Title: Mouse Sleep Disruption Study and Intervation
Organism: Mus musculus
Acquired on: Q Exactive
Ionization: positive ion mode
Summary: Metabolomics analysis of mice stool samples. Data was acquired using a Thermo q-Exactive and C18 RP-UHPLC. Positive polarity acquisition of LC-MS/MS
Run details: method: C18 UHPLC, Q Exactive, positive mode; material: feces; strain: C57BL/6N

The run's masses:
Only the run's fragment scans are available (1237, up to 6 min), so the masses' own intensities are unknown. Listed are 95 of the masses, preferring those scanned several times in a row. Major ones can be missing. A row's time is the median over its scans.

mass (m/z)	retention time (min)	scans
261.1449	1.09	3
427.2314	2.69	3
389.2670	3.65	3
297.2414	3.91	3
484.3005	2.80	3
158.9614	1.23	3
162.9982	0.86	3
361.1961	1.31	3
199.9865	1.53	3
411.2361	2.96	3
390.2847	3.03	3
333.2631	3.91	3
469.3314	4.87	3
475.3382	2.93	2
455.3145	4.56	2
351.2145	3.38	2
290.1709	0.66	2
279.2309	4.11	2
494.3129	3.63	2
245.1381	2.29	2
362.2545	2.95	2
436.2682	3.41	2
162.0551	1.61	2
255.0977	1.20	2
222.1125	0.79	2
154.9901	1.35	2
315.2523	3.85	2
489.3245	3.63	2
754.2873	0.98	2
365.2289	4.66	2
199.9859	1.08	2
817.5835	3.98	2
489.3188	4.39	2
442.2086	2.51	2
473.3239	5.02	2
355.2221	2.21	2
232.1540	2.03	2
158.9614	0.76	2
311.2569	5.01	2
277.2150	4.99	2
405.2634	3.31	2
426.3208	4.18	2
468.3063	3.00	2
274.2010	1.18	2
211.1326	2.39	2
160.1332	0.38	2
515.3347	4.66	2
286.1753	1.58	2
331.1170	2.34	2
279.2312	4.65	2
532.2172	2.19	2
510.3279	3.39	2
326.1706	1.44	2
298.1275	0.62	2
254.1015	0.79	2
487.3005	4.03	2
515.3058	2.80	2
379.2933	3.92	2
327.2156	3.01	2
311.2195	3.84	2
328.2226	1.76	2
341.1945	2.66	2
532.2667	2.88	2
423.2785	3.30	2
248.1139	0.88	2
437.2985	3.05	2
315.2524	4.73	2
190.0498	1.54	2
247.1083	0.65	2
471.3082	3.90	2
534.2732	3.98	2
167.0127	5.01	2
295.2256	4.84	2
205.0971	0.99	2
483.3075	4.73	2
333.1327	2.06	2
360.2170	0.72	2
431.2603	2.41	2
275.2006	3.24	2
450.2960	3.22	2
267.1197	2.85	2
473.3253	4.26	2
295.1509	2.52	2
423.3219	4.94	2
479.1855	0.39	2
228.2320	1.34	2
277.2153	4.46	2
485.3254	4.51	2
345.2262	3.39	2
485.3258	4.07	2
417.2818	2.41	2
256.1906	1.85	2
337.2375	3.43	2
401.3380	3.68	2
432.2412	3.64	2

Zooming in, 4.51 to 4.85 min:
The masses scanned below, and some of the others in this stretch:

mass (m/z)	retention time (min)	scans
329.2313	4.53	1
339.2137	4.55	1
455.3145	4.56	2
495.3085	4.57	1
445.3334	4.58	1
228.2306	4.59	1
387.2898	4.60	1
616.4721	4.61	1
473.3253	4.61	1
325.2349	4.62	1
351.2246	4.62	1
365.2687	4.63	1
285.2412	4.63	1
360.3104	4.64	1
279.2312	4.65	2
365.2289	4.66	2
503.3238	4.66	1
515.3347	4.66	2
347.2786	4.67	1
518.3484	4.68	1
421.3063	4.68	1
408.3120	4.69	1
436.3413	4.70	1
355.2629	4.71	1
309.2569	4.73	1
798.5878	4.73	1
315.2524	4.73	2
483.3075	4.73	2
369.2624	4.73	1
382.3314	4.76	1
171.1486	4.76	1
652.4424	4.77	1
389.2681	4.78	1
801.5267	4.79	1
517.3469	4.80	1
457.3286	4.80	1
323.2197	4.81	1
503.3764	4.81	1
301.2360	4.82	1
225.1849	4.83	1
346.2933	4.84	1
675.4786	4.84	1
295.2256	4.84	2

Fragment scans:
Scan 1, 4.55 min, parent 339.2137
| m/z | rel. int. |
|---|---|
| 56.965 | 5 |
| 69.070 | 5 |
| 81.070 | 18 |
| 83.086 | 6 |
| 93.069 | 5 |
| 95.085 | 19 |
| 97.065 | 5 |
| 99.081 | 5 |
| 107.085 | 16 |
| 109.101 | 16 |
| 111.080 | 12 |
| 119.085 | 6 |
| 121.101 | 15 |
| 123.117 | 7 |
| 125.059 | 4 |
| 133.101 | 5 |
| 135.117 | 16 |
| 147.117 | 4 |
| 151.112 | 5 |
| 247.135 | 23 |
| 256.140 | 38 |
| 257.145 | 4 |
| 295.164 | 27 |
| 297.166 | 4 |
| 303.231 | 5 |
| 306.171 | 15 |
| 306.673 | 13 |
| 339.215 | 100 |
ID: Losses from the precursor: C3H6 to 297.166. By mass alone: 147.117 C11H15+, 135.117 C10H15+, 123.117 C9H15+, 119.085 C9H11+, 109.101 C8H13+, 107.085 C8H11+, 95.085 C7H11+, 93.069 C7H9+, 83.086 C6H11+, 81.070 C6H9+, 69.070 C5H9+.

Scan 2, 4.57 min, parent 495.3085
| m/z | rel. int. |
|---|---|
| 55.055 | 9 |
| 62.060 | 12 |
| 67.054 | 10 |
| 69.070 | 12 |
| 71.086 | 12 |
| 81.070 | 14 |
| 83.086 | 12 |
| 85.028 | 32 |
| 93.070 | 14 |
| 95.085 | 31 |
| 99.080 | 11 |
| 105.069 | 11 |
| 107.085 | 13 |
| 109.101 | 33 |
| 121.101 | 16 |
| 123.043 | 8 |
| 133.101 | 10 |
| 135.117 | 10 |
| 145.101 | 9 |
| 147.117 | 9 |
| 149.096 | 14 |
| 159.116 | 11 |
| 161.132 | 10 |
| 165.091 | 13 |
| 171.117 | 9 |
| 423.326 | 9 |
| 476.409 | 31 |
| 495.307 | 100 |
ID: Likely formula C29H44O5 ([M+Na]+, ion C29H44NaO5+). Another ion of the same compound would help confirm this.
Annotated peaks: 495.307 C29H44NaO5+ precursor | 171.117 C13H15+ | 165.091 C10H13O2+ | 161.132 C12H17+ | 159.116 C12H15+ | 149.096 C10H13O+ | 147.117 C11H15+ | 145.101 C11H13+ | 135.117 C10H15+ | 123.043 C7H7O2+ | 109.101 C8H13+ | 107.085 C8H11+ | 105.069 C8H9+ | 99.080 C6H11O+ | 95.085 C7H11+ | 93.070 C7H9+ | 85.028 C4H5O2+ | 83.086 C6H11+ | 81.070 C6H9+ | 71.086 C5H11+ | 69.070 C5H9+ | 67.054 C5H7+ | 55.055 C4H7+

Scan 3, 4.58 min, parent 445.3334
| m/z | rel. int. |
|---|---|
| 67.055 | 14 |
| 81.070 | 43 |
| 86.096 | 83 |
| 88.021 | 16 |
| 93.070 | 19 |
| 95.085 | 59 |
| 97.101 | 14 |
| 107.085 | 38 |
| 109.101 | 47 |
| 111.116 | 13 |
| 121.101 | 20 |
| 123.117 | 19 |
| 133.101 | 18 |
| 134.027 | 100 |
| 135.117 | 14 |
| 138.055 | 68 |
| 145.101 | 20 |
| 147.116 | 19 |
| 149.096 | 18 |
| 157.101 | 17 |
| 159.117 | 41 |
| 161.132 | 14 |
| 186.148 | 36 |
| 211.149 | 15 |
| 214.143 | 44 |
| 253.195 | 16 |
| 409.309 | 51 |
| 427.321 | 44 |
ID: Losses from the precursor: H2O to 427.321. By mass alone: 161.132 C12H17+, 159.117 C12H15+, 157.101 C12H13+, 147.116 C11H15+, 145.101 C11H13+, 135.117 C10H15+, 123.117 C9H15+, 111.116 C8H15+, 109.101 C8H13+, 107.085 C8H11+, 97.101 C7H13+, 95.085 C7H11+, 93.070 C7H9+, 86.096 C5H12N+, 81.070 C6H9+, 67.055 C5H7+. Often a marker: 86.096 (leucine or isoleucine immonium); isomers are possible.

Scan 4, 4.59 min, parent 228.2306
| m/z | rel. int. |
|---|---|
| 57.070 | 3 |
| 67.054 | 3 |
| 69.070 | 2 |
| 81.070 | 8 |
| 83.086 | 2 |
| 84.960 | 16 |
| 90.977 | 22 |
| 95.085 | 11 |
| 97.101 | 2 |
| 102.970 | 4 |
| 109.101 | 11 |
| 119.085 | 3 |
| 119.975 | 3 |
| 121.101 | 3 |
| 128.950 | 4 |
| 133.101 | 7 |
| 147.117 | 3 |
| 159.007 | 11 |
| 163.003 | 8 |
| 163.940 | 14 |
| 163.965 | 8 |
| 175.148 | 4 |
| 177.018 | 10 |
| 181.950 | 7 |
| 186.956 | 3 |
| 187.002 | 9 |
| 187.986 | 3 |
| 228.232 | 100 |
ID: Ion formula probably C14H30NO+. The call may need more than this one scan.

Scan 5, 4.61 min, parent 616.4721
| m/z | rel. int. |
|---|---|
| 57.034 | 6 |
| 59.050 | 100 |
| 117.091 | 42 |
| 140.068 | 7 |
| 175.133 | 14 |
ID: By mass alone: 59.050 C3H7O+, 57.034 C3H5O+.

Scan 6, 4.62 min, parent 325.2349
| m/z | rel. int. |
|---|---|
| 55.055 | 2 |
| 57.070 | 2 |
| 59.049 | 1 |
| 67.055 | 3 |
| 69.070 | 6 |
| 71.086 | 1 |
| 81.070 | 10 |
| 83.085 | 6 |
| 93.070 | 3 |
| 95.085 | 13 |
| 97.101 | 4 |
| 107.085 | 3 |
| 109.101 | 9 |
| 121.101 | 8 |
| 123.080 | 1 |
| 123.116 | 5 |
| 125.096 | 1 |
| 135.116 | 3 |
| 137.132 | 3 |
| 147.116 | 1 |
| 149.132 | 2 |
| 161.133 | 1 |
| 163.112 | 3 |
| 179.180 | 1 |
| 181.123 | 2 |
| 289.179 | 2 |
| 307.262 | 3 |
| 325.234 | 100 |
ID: Ion formula probably C17H34NaO4+.
Annotated peaks: 325.234 C17H34NaO4+ precursor | 179.180 C13H23+ | 163.112 C11H15O+ | 161.133 C12H17+ | 149.132 C11H17+ | 147.116 C11H15+ | 137.132 C10H17+ | 135.116 C10H15+ | 125.096 C8H13O+ | 123.116 C9H15+ | 123.080 C8H11O+ | 109.101 C8H13+ | 107.085 C8H11+ | 97.101 C7H13+ | 95.085 C7H11+ | 93.070 C7H9+ | 83.085 C6H11+ | 81.070 C6H9+ | 71.086 C5H11+ | 69.070 C5H9+ | 67.055 C5H7+ | 59.049 C3H7O+ | 57.070 C4H9+ | 55.055 C4H7+

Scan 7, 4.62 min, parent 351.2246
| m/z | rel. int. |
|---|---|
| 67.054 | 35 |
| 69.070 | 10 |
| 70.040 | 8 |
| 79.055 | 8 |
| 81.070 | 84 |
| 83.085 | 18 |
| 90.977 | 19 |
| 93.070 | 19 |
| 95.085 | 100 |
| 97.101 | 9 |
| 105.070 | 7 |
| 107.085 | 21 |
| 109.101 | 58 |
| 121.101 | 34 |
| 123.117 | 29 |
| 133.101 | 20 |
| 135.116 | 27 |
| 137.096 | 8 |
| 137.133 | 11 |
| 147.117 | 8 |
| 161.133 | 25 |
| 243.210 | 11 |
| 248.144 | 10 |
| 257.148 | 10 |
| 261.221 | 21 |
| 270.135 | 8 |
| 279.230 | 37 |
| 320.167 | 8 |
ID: By mass alone: 147.117 C11H15+, 137.133 C10H17+, 135.116 C10H15+, 123.117 C9H15+, 109.101 C8H13+, 107.085 C8H11+, 105.070 C8H9+, 97.101 C7H13+, 95.085 C7H11+, 93.070 C7H9+, 83.085 C6H11+, 81.070 C6H9+, 79.055 C6H7+, 69.070 C5H9+, 67.054 C5H7+. Formula candidates: C19H31N2O4+, score 0.15.

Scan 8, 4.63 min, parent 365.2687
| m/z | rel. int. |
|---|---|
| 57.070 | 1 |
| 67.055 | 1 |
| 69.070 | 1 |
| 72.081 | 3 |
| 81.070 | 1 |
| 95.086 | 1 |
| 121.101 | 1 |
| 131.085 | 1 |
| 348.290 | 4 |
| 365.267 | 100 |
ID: Ion formula probably C22H37O4+. A better scan would help confirm this.

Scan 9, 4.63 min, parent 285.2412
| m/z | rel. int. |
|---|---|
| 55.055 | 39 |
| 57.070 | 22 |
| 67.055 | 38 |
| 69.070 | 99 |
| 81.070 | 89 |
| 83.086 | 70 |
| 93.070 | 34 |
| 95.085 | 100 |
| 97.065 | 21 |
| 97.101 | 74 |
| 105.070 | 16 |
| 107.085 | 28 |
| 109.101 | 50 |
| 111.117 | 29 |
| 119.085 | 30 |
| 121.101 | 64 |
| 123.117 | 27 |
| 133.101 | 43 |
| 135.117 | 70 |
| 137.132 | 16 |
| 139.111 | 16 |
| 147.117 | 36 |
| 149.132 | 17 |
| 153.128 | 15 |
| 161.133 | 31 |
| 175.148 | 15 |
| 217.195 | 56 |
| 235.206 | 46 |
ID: Composition C17H33O3+; not identified further.
Annotated peaks: 235.206 C16H27O+ | 217.195 C16H25+ | 153.128 C10H17O+ | 149.132 C11H17+ | 147.117 C11H15+ | 139.111 C9H15O+ | 137.132 C10H17+ | 135.117 C10H15+ | 123.117 C9H15+ | 119.085 C9H11+ | 111.117 C8H15+ | 109.101 C8H13+ | 107.085 C8H11+ | 105.070 C8H9+ | 97.101 C7H13+ | 97.065 C6H9O+ | 95.085 C7H11+ | 93.070 C7H9+ | 83.086 C6H11+ | 81.070 C6H9+ | 69.070 C5H9+ | 67.055 C5H7+ | 57.070 C4H9+ | 55.055 C4H7+

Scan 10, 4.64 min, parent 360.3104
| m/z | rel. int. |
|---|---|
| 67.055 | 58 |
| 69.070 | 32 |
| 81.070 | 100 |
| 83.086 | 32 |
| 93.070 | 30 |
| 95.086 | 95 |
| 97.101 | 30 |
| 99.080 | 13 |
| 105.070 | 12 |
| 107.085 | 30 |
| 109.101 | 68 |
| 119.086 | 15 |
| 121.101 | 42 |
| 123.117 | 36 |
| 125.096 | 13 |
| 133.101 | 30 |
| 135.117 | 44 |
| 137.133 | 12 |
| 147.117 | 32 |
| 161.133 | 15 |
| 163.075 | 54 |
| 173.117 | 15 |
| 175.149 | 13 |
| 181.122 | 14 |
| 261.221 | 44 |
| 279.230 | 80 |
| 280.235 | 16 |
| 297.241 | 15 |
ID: Likely formula C20H38O4 ([M+NH4]+, ion C20H42NO4+).
Annotated peaks: 297.241 C18H33O3+ | 279.230 C18H31O2+ | 261.221 C18H29O+ | 181.122 C11H17O2+ | 175.149 C13H19+ | 173.117 C9H17O3+ | 161.133 C12H17+ | 147.117 C11H15+ | 137.133 C10H17+ | 135.117 C10H15+ | 125.096 C8H13O+ | 123.117 C9H15+ | 119.086 C9H11+ | 109.101 C8H13+ | 107.085 C8H11+ | 105.070 C8H9+ | 99.080 C6H11O+ | 97.101 C7H13+ | 95.086 C7H11+ | 93.070 C7H9+ | 83.086 C6H11+ | 81.070 C6H9+ | 69.070 C5H9+ | 67.055 C5H7+

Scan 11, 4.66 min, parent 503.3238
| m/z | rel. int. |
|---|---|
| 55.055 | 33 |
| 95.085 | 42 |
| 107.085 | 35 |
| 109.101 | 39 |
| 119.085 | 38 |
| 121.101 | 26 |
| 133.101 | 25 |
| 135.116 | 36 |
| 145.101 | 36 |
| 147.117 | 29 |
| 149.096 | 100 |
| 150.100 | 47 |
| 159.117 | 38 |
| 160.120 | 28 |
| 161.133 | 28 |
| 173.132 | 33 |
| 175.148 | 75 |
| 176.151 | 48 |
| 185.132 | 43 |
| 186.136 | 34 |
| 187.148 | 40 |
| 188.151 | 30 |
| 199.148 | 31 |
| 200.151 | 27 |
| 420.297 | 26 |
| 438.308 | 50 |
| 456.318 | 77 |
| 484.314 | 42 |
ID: By mass alone: 173.132 C13H17+, 161.133 C12H17+, 159.117 C12H15+, 147.117 C11H15+, 145.101 C11H13+, 135.116 C10H15+, 119.085 C9H11+, 109.101 C8H13+, 107.085 C8H11+, 95.085 C7H11+, 55.055 C4H7+.

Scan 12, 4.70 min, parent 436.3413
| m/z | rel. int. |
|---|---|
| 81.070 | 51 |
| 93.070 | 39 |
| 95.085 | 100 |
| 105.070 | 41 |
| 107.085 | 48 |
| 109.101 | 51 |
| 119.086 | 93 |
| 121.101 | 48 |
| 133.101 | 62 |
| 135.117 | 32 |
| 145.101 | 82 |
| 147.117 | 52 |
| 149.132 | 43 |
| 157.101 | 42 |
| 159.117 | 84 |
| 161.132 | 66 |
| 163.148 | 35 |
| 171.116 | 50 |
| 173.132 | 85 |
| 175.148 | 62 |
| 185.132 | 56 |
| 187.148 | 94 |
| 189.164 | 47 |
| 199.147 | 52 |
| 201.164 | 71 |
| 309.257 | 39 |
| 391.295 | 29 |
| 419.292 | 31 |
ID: Likely formula C26H42O4 ([M+NH4]+, ion C26H46NO4+). A better scan would help confirm this.
Ranked candidates for C26H42O4 [M+NH4]+: CCC1C(=O)C2C3CCC(C(C)CCC(=O)O)C3(C)CCC2C2(C)CCC(O)CC12 11% | COC(=O)CCC(C)C1CCC2C3CCC4CC(OC)CCC4(C)C3CC(=O)C12C 5% | CCOC(=O)CCC(C)C1CCC2C3CCC4CC(O)CCC4(C)C3CC(=O)C12C (in silico) 5% | CC(=O)OC1CCC2(C)C(CCC3C2CCC2(C)C(C(C)CCC(=O)O)CCC32)C1 3% | none of these 76%
Annotated peaks: 309.257 C23H33+ | 201.164 C15H21+ | 199.147 C15H19+ | 189.164 C14H21+ | 187.148 C14H19+ | 185.132 C14H17+ | 175.148 C13H19+ | 173.132 C13H17+ | 171.116 C13H15+ | 163.148 C12H19+ | 161.132 C12H17+ | 159.117 C12H15+ | 157.101 C12H13+ | 149.132 C11H17+ | 147.117 C11H15+ | 145.101 C11H13+ | 135.117 C10H15+ | 119.086 C9H11+ | 109.101 C8H13+ | 107.085 C8H11+ | 105.070 C8H9+ | 95.085 C7H11+ | 93.070 C7H9+ | 81.070 C6H9+

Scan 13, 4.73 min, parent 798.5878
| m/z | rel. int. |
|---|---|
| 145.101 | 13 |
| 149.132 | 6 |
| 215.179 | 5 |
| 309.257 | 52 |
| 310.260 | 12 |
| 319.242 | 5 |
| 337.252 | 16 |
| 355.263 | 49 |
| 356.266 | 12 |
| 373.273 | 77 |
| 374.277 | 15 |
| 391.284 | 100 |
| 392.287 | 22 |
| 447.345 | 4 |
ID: [2M+NH4]+ of C24H38O4; probably 12-Ketolithocholic acid, CC(CCC(=O)O)C1CCC2C3CCC4CC(O)CCC4(C)C3CC(=O)C12C or a near isomer. Class: Steroids and steroid derivatives. Another ion of the same compound would help confirm this.
Annotated peaks: 447.345 C28H47O4+ | 391.284 C24H39O4+ | 373.273 C24H37O3+ | 355.263 C24H35O2+ | 337.252 C24H33O+ | 319.242 C24H31+ | 309.257 C23H33+ | 215.179 C16H23+ | 149.132 C11H17+ | 145.101 C11H13+

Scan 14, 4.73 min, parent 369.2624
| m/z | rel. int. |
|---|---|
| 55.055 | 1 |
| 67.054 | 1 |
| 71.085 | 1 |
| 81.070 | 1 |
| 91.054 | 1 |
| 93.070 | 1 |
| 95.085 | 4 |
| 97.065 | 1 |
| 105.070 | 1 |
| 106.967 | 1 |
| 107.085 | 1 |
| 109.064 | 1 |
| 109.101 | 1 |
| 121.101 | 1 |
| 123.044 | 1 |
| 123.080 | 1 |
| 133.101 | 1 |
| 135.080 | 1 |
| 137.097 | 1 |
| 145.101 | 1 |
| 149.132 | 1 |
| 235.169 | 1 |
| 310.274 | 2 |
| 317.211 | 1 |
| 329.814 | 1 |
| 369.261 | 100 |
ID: Likely formula C19H38O5 ([M+Na]+, ion C19H38NaO5+). Another ion of the same compound would help confirm this.
Annotated peaks: 369.261 C19H38NaO5+ precursor | 149.132 C11H17+ | 145.101 C11H13+ | 137.097 C9H13O+ | 135.080 C9H11O+ | 123.080 C8H11O+ | 123.044 C7H7O2+ | 109.101 C8H13+ | 109.064 C7H9O+ | 107.085 C8H11+ | 105.070 C8H9+ | 97.065 C6H9O+ | 95.085 C7H11+ | 93.070 C7H9+ | 91.054 C7H7+ | 81.070 C6H9+ | 71.085 C5H11+ | 67.054 C5H7+ | 55.055 C4H7+

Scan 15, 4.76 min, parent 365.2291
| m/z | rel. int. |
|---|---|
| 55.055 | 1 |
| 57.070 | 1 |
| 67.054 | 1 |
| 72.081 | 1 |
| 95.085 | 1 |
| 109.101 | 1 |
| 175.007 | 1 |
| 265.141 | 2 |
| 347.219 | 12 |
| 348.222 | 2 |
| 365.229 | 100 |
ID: Ion formula probably C19H34NaO5+.
Annotated peaks: 365.229 C19H34NaO5+ precursor | 347.219 C19H32NaO4+ (H2O lost) | 265.141 C13H22NaO4+ | 109.101 C8H13+ | 95.085 C7H11+ | 67.054 C5H7+ | 57.070 C4H9+ | 55.055 C4H7+

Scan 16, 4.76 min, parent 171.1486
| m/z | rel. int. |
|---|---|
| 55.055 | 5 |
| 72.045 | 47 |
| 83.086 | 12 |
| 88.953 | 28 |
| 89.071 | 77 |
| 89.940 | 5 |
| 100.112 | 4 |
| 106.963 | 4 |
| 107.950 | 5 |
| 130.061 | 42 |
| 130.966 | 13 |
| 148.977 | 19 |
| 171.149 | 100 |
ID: [M+H]+ of C9H18N2O, probably 3-Cyclohexyl-1,1-dimethylurea, CN(C)C(=O)NC1CCCCC1.
Ranked candidates for C9H18N2O [M+H]+: 3-Cyclohexyl-1,1-dimethylurea, CN(C)C(=O)NC1CCCCC1 74% | none of these 26%
Annotated peaks: 171.149 C9H19N2O+ precursor | 100.112 C6H14N+ (piece *NC1CCCCC1) | 89.071 C3H9N2O+ (C6H10 lost) | 83.086 C6H11+ (piece *C1CCCCC1) | 72.045 C3H6NO+ (C6H13N lost) | 55.055 C4H7+

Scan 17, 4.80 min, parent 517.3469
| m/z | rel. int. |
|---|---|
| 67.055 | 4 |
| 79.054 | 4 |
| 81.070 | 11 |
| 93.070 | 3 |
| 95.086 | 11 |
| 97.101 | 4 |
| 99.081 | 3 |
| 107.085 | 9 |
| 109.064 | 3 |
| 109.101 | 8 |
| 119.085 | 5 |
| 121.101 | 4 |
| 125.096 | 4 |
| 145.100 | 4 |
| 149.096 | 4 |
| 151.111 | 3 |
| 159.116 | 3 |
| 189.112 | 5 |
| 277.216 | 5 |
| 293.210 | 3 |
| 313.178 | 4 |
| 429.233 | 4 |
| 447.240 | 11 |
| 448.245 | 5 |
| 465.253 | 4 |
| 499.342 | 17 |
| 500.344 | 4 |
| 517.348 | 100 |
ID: Ion formula probably C29H50NaO6+. A better scan would help confirm this.
Annotated peaks: 517.348 C29H50NaO6+ precursor | 499.342 C29H48NaO5+ (H2O lost) | 313.178 C18H26NaO3+ | 277.216 C18H29O2+ | 189.112 C9H17O4+ | 159.116 C12H15+ | 151.111 C10H15O+ | 149.096 C10H13O+ | 145.100 C11H13+ | 125.096 C8H13O+ | 119.085 C9H11+ | 109.101 C8H13+ | 109.064 C7H9O+ | 107.085 C8H11+ | 99.081 C6H11O+ | 97.101 C7H13+ | 95.086 C7H11+ | 93.070 C7H9+ | 81.070 C6H9+ | 79.054 C6H7+ | 67.055 C5H7+

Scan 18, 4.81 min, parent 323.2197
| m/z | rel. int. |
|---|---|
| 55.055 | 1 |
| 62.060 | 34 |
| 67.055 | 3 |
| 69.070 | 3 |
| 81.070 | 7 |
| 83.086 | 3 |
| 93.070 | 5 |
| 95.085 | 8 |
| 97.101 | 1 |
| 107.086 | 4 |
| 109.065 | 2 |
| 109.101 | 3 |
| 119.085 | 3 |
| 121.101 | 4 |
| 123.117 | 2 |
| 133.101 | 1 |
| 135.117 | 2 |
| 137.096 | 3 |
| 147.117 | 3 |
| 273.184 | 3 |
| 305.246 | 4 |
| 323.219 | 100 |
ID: Ion formula probably C19H31O4+. A better scan would help confirm this.

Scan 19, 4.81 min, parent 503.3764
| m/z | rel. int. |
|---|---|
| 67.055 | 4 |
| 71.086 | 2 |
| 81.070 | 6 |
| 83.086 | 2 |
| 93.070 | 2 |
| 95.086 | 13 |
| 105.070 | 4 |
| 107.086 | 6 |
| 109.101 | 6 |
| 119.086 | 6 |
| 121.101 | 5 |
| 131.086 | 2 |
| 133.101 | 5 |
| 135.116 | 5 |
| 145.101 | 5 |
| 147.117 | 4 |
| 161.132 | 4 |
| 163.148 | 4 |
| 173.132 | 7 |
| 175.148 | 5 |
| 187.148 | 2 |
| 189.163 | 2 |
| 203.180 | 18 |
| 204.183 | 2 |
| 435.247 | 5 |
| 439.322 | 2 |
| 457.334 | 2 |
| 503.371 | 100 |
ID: Composition C31H51O5+; not identified further.
Annotated peaks: 503.371 C31H51O5+ precursor | 457.334 C29H45O4+ (C2H6O lost) | 439.322 C29H43O3+ | 203.180 C15H23+ | 189.163 C14H21+ | 187.148 C14H19+ | 175.148 C13H19+ | 173.132 C13H17+ | 163.148 C12H19+ | 161.132 C12H17+ | 147.117 C11H15+ | 145.101 C11H13+ | 135.116 C10H15+ | 131.086 C10H11+ | 119.086 C9H11+ | 109.101 C8H13+ | 107.086 C8H11+ | 105.070 C8H9+ | 95.086 C7H11+ | 93.070 C7H9+ | 83.086 C6H11+ | 81.070 C6H9+ | 71.086 C5H11+ | 67.055 C5H7+

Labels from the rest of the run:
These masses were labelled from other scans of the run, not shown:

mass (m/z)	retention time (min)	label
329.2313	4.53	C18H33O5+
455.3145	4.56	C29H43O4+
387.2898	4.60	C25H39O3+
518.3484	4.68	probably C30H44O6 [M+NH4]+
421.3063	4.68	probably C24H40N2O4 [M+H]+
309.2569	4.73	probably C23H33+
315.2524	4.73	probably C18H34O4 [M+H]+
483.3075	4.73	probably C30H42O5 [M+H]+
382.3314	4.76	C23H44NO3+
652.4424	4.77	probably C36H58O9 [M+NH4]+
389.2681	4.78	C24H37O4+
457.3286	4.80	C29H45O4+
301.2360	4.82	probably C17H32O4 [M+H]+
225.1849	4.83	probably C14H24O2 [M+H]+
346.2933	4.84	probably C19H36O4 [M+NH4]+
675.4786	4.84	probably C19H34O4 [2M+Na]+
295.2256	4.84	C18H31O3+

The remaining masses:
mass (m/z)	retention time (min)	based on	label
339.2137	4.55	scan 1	unknown
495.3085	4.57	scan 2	probably C29H44O5 [M+Na]+
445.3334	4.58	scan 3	unknown
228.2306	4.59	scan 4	tentatively C14H30NO+
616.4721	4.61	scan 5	unknown
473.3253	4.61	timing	probably [M+H]+ of the molecule that gives 495.3085 (C29H44O5)
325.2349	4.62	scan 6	tentatively C17H34NaO4+
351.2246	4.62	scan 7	unknown
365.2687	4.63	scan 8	tentatively C22H37O4+
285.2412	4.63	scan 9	C17H33O3+
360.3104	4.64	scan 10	probably C20H38O4 [M+NH4]+
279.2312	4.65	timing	probably [M+H-2H2O]+ of the molecule that gives 315.2524 (C18H34O4)
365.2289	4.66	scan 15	tentatively C19H34NaO5+
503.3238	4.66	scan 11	unknown
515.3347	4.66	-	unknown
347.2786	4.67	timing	probably [M+H]+ of the molecule that gives 369.2624 (C19H38O5)
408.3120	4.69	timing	probably [M+NH4]+ of the molecule that gives 798.5878 (likely 12-Ketolithocholic acid or an isomer)
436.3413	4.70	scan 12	probably C26H42O4 [M+NH4]+
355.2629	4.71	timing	probably [M+H-2H2O]+ of the molecule that gives 798.5878 (likely 12-Ketolithocholic acid or an isomer)
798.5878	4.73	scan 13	likely 12-Ketolithocholic acid or an isomer, C24H38O4 [2M+NH4]+
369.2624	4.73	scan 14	probably C19H38O5 [M+Na]+
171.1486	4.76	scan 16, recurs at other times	likely 3-Cyclohexyl-1,1-dimethylurea, C9H18N2O [M+H]+ (perhaps background, or a peak's tail)
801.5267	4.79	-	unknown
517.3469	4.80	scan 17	tentatively C29H50NaO6+
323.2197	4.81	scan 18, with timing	tentatively C19H31O4+, though it may just be [M+Na]+ of the molecule that gives 301.2360 (C17H32O4)
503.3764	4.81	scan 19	C31H51O5+

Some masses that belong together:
- At 4.57 min, 2 masses probably come from one molecule, C29H44O5: 495.3085 [M+Na]+ and 473.3253 [M+H]+.
- At 4.73 min, 3 masses probably come from one molecule, likely 12-Ketolithocholic acid or an isomer (C24H38O4): 798.5878 [2M+NH4]+, 408.3120 [M+NH4]+ and 355.2629 [M+H-2H2O]+.
- At 4.73 min, 2 masses probably come from one molecule, C18H34O4: 315.2524 [M+H]+ and 279.2312 [M+H-2H2O]+.
- At 4.73 min, 2 masses probably come from one molecule, C19H38O5: 369.2624 [M+Na]+ and 347.2786 [M+H]+.